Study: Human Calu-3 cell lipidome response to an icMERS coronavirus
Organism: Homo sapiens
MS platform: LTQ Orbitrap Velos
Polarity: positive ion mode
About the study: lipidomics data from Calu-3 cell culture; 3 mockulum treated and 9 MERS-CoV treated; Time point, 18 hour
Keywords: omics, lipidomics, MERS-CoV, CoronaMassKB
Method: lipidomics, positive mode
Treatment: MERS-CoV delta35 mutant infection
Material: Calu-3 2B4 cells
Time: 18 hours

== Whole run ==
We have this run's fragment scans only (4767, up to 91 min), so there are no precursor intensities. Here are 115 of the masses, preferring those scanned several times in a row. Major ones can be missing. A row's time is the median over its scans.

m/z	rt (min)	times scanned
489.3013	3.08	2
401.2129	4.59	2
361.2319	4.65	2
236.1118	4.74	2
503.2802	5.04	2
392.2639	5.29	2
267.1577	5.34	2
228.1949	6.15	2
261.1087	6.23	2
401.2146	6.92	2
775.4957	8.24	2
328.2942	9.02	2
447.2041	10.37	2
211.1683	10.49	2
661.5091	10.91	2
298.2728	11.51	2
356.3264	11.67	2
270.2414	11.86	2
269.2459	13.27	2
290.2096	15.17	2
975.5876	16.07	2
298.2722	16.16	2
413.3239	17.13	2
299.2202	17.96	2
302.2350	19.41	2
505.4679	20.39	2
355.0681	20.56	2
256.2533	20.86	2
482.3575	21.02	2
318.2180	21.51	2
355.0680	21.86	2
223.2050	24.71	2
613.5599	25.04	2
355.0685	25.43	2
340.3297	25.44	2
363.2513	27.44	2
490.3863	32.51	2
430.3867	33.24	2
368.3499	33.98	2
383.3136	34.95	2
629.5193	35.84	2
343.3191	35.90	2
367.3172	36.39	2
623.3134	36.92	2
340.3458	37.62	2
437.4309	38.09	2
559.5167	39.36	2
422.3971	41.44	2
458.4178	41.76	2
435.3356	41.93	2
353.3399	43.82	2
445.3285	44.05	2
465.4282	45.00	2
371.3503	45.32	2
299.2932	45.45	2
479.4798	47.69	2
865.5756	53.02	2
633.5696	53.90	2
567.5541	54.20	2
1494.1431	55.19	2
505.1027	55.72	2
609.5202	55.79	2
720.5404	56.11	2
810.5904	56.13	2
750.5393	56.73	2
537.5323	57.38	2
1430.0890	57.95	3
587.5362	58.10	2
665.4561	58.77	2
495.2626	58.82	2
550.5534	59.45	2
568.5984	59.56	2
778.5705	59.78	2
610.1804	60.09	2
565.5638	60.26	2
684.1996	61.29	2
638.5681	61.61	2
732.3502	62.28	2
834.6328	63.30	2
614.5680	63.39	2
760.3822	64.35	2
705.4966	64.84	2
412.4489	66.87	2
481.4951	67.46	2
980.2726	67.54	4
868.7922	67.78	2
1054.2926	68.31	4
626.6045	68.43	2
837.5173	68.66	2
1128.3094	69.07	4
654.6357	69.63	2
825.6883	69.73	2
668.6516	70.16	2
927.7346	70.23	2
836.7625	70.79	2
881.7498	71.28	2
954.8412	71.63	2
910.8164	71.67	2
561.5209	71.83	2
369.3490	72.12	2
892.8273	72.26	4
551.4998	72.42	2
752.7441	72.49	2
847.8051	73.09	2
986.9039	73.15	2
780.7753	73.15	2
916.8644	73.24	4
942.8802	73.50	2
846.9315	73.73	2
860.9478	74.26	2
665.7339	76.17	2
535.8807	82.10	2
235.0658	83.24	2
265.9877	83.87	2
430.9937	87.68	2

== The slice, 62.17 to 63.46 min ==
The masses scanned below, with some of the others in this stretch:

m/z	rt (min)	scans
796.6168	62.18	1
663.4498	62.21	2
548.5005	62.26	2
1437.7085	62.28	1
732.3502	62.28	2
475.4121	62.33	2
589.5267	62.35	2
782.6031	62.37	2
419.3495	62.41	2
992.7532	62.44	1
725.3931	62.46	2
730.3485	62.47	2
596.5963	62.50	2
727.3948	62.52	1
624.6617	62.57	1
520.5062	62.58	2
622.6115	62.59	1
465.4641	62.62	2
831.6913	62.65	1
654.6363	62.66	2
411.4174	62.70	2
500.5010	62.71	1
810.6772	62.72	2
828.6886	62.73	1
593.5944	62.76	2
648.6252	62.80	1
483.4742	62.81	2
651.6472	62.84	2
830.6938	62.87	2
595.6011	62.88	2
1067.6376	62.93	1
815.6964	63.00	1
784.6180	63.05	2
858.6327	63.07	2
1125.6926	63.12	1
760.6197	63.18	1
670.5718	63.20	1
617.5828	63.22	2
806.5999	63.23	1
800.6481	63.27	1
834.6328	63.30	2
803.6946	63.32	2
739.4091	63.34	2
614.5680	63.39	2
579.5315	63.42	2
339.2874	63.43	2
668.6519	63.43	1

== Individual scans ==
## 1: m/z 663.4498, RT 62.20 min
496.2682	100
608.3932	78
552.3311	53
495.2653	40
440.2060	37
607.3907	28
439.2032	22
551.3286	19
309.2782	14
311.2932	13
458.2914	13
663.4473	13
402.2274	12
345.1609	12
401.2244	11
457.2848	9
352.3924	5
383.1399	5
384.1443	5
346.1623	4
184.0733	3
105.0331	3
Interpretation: Likely Tris(2,4-di-tert-butylphenyl)phosphate, CC(C)(C)c1ccc(OP(=O)(Oc2ccc(C(C)(C)C)cc2C(C)(C)C)Oc2ccc(C(C)(C)C)cc2C(C)(C)C)c(C(C)(C)C)c1 (C42H63O4P, [M+H]+).

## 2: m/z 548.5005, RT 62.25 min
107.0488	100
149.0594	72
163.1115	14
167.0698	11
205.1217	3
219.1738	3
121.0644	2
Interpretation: [M+NH4]+ of C35H62O3; probably Irganox 1076, CCCCCCCCCCCCCCCCCCOC(=O)CCc1cc(C(C)(C)C)c(O)c(C(C)(C)C)c1 or a near isomer. Estimated probability 0.82. Likely class: Fatty Acyls.
Peak assignments:
- 107.0488 C7H7O+
- 149.0594 C9H9O2+
- 163.1115 C11H15O+
- 167.0698 C9H11O3+

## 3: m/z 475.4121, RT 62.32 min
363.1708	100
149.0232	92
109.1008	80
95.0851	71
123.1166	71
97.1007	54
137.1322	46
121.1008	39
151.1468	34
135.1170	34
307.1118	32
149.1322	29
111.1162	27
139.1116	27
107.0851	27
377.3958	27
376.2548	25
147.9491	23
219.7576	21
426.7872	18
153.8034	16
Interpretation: Best ion formula, uncertain: C31H55O3+. A better scan would help confirm this. Estimated probability 0.73.
Peak assignments:
- 95.0851 C7H11+
- 97.1007 C7H13+
- 107.0851 C8H11+
- 109.1008 C8H13+
- 111.1162 C8H15+
- 121.1008 C9H13+
- 123.1166 C9H15+
- 135.1170 C10H15+
- 137.1322 C10H17+
- 139.1116 C9H15O+
- 149.1322 C11H17+

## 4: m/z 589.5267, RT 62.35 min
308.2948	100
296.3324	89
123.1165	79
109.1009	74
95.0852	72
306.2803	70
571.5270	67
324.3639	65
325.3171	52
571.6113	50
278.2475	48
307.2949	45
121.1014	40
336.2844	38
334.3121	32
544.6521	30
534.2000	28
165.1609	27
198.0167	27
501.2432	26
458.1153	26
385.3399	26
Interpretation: Small ions: 123.1165 C9H15+, 121.1014 C9H13+, 109.1009 C8H13+, 95.0852 C7H11+. No formula scored well. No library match.

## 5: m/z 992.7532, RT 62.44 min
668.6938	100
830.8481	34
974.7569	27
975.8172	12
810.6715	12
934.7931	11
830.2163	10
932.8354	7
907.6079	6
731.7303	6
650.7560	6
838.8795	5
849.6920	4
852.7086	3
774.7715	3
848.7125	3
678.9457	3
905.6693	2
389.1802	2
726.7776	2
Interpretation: Best ion formula, uncertain: C54H106NO14+. Another ion of the same compound would help confirm this.

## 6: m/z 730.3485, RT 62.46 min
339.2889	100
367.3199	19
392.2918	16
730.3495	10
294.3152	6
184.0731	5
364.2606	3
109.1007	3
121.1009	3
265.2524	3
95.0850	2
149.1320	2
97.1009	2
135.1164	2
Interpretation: Ranked ion formulas (unconfirmed): C49H48NO5+, score 0.10. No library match.

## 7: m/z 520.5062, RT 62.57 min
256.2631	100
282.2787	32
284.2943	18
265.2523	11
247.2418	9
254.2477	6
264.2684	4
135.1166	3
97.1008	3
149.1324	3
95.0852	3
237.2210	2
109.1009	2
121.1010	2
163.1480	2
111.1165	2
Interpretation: [M+H]+ of C34H65NO2; a weak lead is N-hexadecanoyloctadec-9-enamide, CCCCCCCCC=CCCCCCCCC(=O)NC(=O)CCCCCCCCCCCCCCC or something close to it. Estimated probability 0.61. Likely class: Fatty Acyls.
Peak assignments:
- 247.2418 C18H31+
- 254.2477 C16H32NO+
- 256.2631 C16H34NO+
- 265.2523 C18H33O+
- 282.2787 C18H36NO+
- 284.2943 C18H38NO+

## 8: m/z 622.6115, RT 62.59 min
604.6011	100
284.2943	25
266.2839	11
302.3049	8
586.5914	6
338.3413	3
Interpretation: C40H80NO3+; most likely C40H79NO3 as [M+H]+. No structure assigned. Estimated probability 1.00.
Peak assignments:
- 266.2839 C18H36N+
- 284.2943 C18H38NO+
- 302.3049 C18H40NO2+
- 586.5914 C40H76NO+ (loss of 2 H2O)
- 604.6011 C40H78NO2+ (loss of H2O)

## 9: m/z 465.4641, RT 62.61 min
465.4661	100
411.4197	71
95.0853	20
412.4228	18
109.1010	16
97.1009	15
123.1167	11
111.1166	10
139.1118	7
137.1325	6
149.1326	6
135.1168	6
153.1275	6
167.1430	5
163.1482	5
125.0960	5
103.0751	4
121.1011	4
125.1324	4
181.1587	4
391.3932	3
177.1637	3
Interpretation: Ranked ion formulas (unconfirmed): C31H61O2+, score 0.89. Assuming C31H61O2+: assigned ions: 411.4197 C27H55O2+, 391.3932 C27H51O+, 181.1587 C12H21O+, 177.1637 C13H21+, 167.1430 C11H19O+, 163.1482 C12H19+, 153.1275 C10H17O+, 149.1326 C11H17+, 139.1118 C9H15O+, 137.1325 C10H17+, 135.1168 C10H15+, 125.1324 C9H17+, 125.0960 C8H13O+, 123.1167 C9H15+, 121.1011 C9H13+, 111.1166 C8H15+, 109.1010 C8H13+, 103.0751 C5H11O2+, 97.1009 C7H13+, 95.0853 C7H11+. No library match.

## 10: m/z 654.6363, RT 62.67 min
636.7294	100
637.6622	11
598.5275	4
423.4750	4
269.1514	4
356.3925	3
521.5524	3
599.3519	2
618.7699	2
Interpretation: Composition C41H84NO4+; not identified further. A better scan would help confirm this. Some main peaks are unassigned, so the spectrum may be mixed.

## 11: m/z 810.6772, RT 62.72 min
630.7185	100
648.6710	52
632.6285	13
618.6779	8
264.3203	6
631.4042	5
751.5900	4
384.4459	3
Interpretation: Best ion formula, uncertain: C48H92NO8+. Some main peaks are unassigned, so the spectrum may be mixed.

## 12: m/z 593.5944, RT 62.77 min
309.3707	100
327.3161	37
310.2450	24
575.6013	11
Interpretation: Best ion formula, uncertain: C38H77N2O2+. A better scan would help confirm this. Some main peaks are unassigned, so the spectrum may be mixed.

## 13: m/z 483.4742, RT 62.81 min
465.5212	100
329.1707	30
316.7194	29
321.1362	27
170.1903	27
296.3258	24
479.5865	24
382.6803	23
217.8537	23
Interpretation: Composition C31H63O3+; not identified further. A better scan would help confirm this.

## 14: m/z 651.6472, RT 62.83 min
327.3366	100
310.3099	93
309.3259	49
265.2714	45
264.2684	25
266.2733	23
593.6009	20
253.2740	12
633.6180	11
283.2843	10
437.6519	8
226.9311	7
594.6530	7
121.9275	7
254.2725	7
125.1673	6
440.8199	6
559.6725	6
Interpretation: Likely inorganic or metal-containing ion. A better scan would help confirm this. Estimated probability 0.78.

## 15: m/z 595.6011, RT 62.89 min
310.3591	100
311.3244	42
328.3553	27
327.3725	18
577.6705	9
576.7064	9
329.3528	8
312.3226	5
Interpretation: Best ion formula, uncertain: C38H77N2O2+. The selected precursor is its M+2 isotope peak. Estimated probability 0.51.

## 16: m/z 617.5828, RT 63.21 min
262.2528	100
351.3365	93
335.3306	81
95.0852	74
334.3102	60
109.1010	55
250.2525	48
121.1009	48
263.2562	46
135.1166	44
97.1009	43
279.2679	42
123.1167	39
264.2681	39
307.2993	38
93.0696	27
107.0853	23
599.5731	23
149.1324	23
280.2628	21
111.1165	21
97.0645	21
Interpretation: Best ion formula, uncertain: C41H77O3+. A better scan would help confirm this. Estimated probability 0.76.
Peak assignments:
- 93.0696 C7H9+
- 95.0852 C7H11+
- 97.0645 C6H9O+
- 97.1009 C7H13+
- 107.0853 C8H11+
- 109.1010 C8H13+
- 111.1165 C8H15+
- 121.1009 C9H13+
- 123.1167 C9H15+
- 135.1166 C10H15+
- 149.1324 C11H17+
- 279.2679 C19H35O+
- 307.2993 C21H39O+
- 335.3306 C23H43O+
- 599.5731 C41H75O2+ (loss of H2O)

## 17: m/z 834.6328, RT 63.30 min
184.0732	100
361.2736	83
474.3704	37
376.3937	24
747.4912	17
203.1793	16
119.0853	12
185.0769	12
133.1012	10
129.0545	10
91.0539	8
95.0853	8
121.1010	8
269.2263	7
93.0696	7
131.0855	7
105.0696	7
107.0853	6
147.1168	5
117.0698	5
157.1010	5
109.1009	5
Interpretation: Composition C49H89NO7P+; not identified further. Estimated probability 0.93.
Peak assignments:
- 91.0539 C7H7+
- 93.0696 C7H9+
- 95.0853 C7H11+
- 105.0696 C8H9+
- 107.0853 C8H11+
- 109.1009 C8H13+
- 117.0698 C9H9+
- 119.0853 C9H11+
- 121.1010 C9H13+
- 129.0545 C6H9O3+
- 131.0855 C10H11+
- 133.1012 C10H13+
- 147.1168 C11H15+
- 157.1010 C12H13+
- 184.0732 C5H15NO4P+
- 203.1793 C15H23+
- 269.2263 C20H29+
- 361.2736 C23H37O3+
- 376.3937 C26H50N+
- 474.3704 C26H53NO4P+

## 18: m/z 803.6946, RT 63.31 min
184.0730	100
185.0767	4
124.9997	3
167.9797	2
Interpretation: Level 3: SM 41:0;O2 | C46H95N2O6P | [M+H]+. Only the total of carbons and double bonds is known.
Peak assignments:
- 184.0730 C5H15NO4P+

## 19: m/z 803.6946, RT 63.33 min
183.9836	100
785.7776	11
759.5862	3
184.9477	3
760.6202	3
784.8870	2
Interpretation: Composition C46H96N2O6P+; not identified further. A better scan would help confirm this.

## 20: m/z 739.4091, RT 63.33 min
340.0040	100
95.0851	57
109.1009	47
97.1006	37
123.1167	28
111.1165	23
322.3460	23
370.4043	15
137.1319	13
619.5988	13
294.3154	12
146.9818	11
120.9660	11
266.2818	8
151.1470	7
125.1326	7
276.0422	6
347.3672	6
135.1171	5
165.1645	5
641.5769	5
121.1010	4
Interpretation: Small ions: 137.1319 C10H17+, 125.1326 C9H17+, 123.1167 C9H15+, 111.1165 C8H15+, 109.1009 C8H13+, 97.1006 C7H13+, 95.0851 C7H11+. No formula scored well. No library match.

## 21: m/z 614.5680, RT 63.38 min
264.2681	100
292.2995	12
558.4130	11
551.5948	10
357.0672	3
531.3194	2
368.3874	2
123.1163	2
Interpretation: Composition C37H76NO5+; not identified further. A better scan would help confirm this. Estimated probability 0.92.
Peak assignments:
- 264.2681 C18H34N+
- 292.2995 C20H38N+

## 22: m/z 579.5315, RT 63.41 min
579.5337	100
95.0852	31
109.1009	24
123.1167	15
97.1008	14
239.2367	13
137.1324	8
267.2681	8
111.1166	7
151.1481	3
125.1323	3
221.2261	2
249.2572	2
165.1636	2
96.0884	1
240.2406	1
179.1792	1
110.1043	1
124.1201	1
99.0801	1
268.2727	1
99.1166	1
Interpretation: Best ion formula, uncertain: C37H71O4+.
Peak assignments:
- 95.0852 C7H11+
- 97.1008 C7H13+
- 109.1009 C8H13+
- 111.1166 C8H15+
- 123.1167 C9H15+
- 125.1323 C9H17+
- 137.1324 C10H17+
- 151.1481 C11H19+
- 165.1636 C12H21+
- 221.2261 C16H29+
- 239.2367 C16H31O+
- 249.2572 C18H33+
- 267.2681 C18H35O+
- 579.5337 C37H71O4+ (precursor)

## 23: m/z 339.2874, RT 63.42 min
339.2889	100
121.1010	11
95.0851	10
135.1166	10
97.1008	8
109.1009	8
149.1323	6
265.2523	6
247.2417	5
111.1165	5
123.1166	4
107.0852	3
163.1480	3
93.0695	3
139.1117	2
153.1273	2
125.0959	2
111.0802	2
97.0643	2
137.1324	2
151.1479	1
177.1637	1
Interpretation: C21H39O3+; most likely C21H40O4 as [M+H-H2O]+. No structure assigned. Estimated probability 0.84.
Peak assignments:
- 93.0695 C7H9+
- 95.0851 C7H11+
- 97.0643 C6H9O+
- 97.1008 C7H13+
- 107.0852 C8H11+
- 109.1009 C8H13+
- 111.0802 C7H11O+
- 111.1165 C8H15+
- 121.1010 C9H13+
- 123.1166 C9H15+
- 125.0959 C8H13O+
- 135.1166 C10H15+
- 137.1324 C10H17+
- 139.1117 C9H15O+
- 149.1323 C11H17+
- 151.1479 C11H19+
- 153.1273 C10H17O+
- 163.1480 C12H19+
- 177.1637 C13H21+
- 247.2417 C18H31+ (loss of C3H8O3)
- 265.2523 C18H33O+ (loss of C3H6O2)
- 339.2889 C21H39O3+ (precursor)

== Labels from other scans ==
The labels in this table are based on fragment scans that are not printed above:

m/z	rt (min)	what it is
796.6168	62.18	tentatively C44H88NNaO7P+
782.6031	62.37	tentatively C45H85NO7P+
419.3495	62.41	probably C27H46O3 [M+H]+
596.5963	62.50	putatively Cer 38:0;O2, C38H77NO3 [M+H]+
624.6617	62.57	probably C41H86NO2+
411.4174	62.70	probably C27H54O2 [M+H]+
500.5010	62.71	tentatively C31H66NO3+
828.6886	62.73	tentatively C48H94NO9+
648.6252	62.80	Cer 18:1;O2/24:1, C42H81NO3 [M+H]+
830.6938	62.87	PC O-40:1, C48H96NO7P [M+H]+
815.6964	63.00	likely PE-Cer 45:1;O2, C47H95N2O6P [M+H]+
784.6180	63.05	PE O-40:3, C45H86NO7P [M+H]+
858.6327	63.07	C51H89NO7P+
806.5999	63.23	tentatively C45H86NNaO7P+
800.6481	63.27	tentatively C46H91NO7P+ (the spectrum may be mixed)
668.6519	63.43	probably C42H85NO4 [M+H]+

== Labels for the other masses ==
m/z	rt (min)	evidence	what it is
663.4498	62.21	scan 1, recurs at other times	likely Tris(2,4-di-tert-butylphenyl)phosphate, C42H63O4P [M+H]+, usually a lab contaminant (perhaps background, or a peak's tail)
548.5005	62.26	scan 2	likely Irganox 1076 or an isomer, C35H62O3 [M+NH4]+, usually a lab contaminant
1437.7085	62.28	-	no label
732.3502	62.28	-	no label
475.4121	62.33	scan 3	tentatively C31H55O3+
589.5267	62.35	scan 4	no label
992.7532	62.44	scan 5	tentatively C54H106NO14+
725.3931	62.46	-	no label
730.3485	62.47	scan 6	no label
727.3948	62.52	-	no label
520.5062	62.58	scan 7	tentatively N-hexadecanoyloctadec-9-enamide or an isomer, C34H65NO2 [M+H]+, usually a lab contaminant
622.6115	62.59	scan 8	probably C40H79NO3 [M+H]+
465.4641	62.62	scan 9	no label
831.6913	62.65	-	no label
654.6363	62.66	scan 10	probably C41H84NO4+ (the spectrum may be mixed)
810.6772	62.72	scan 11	tentatively C48H92NO8+ (the spectrum may be mixed)
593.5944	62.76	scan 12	tentatively C38H77N2O2+ (the spectrum may be mixed)
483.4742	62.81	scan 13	probably C31H63O3+
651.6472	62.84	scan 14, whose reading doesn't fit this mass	no label
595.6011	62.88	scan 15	perhaps an isotope peak of C38H77N2O2+
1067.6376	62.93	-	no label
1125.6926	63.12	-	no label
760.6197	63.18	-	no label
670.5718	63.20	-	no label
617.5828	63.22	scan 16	tentatively C41H77O3+
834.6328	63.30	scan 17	C49H89NO7P+
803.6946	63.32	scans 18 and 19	SM 41:0;O2, C46H95N2O6P [M+H]+
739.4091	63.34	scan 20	no label
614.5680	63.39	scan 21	probably C37H76NO5+
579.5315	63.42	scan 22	tentatively C37H71O4+
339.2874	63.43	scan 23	probably C21H40O4 [M+H-H2O]+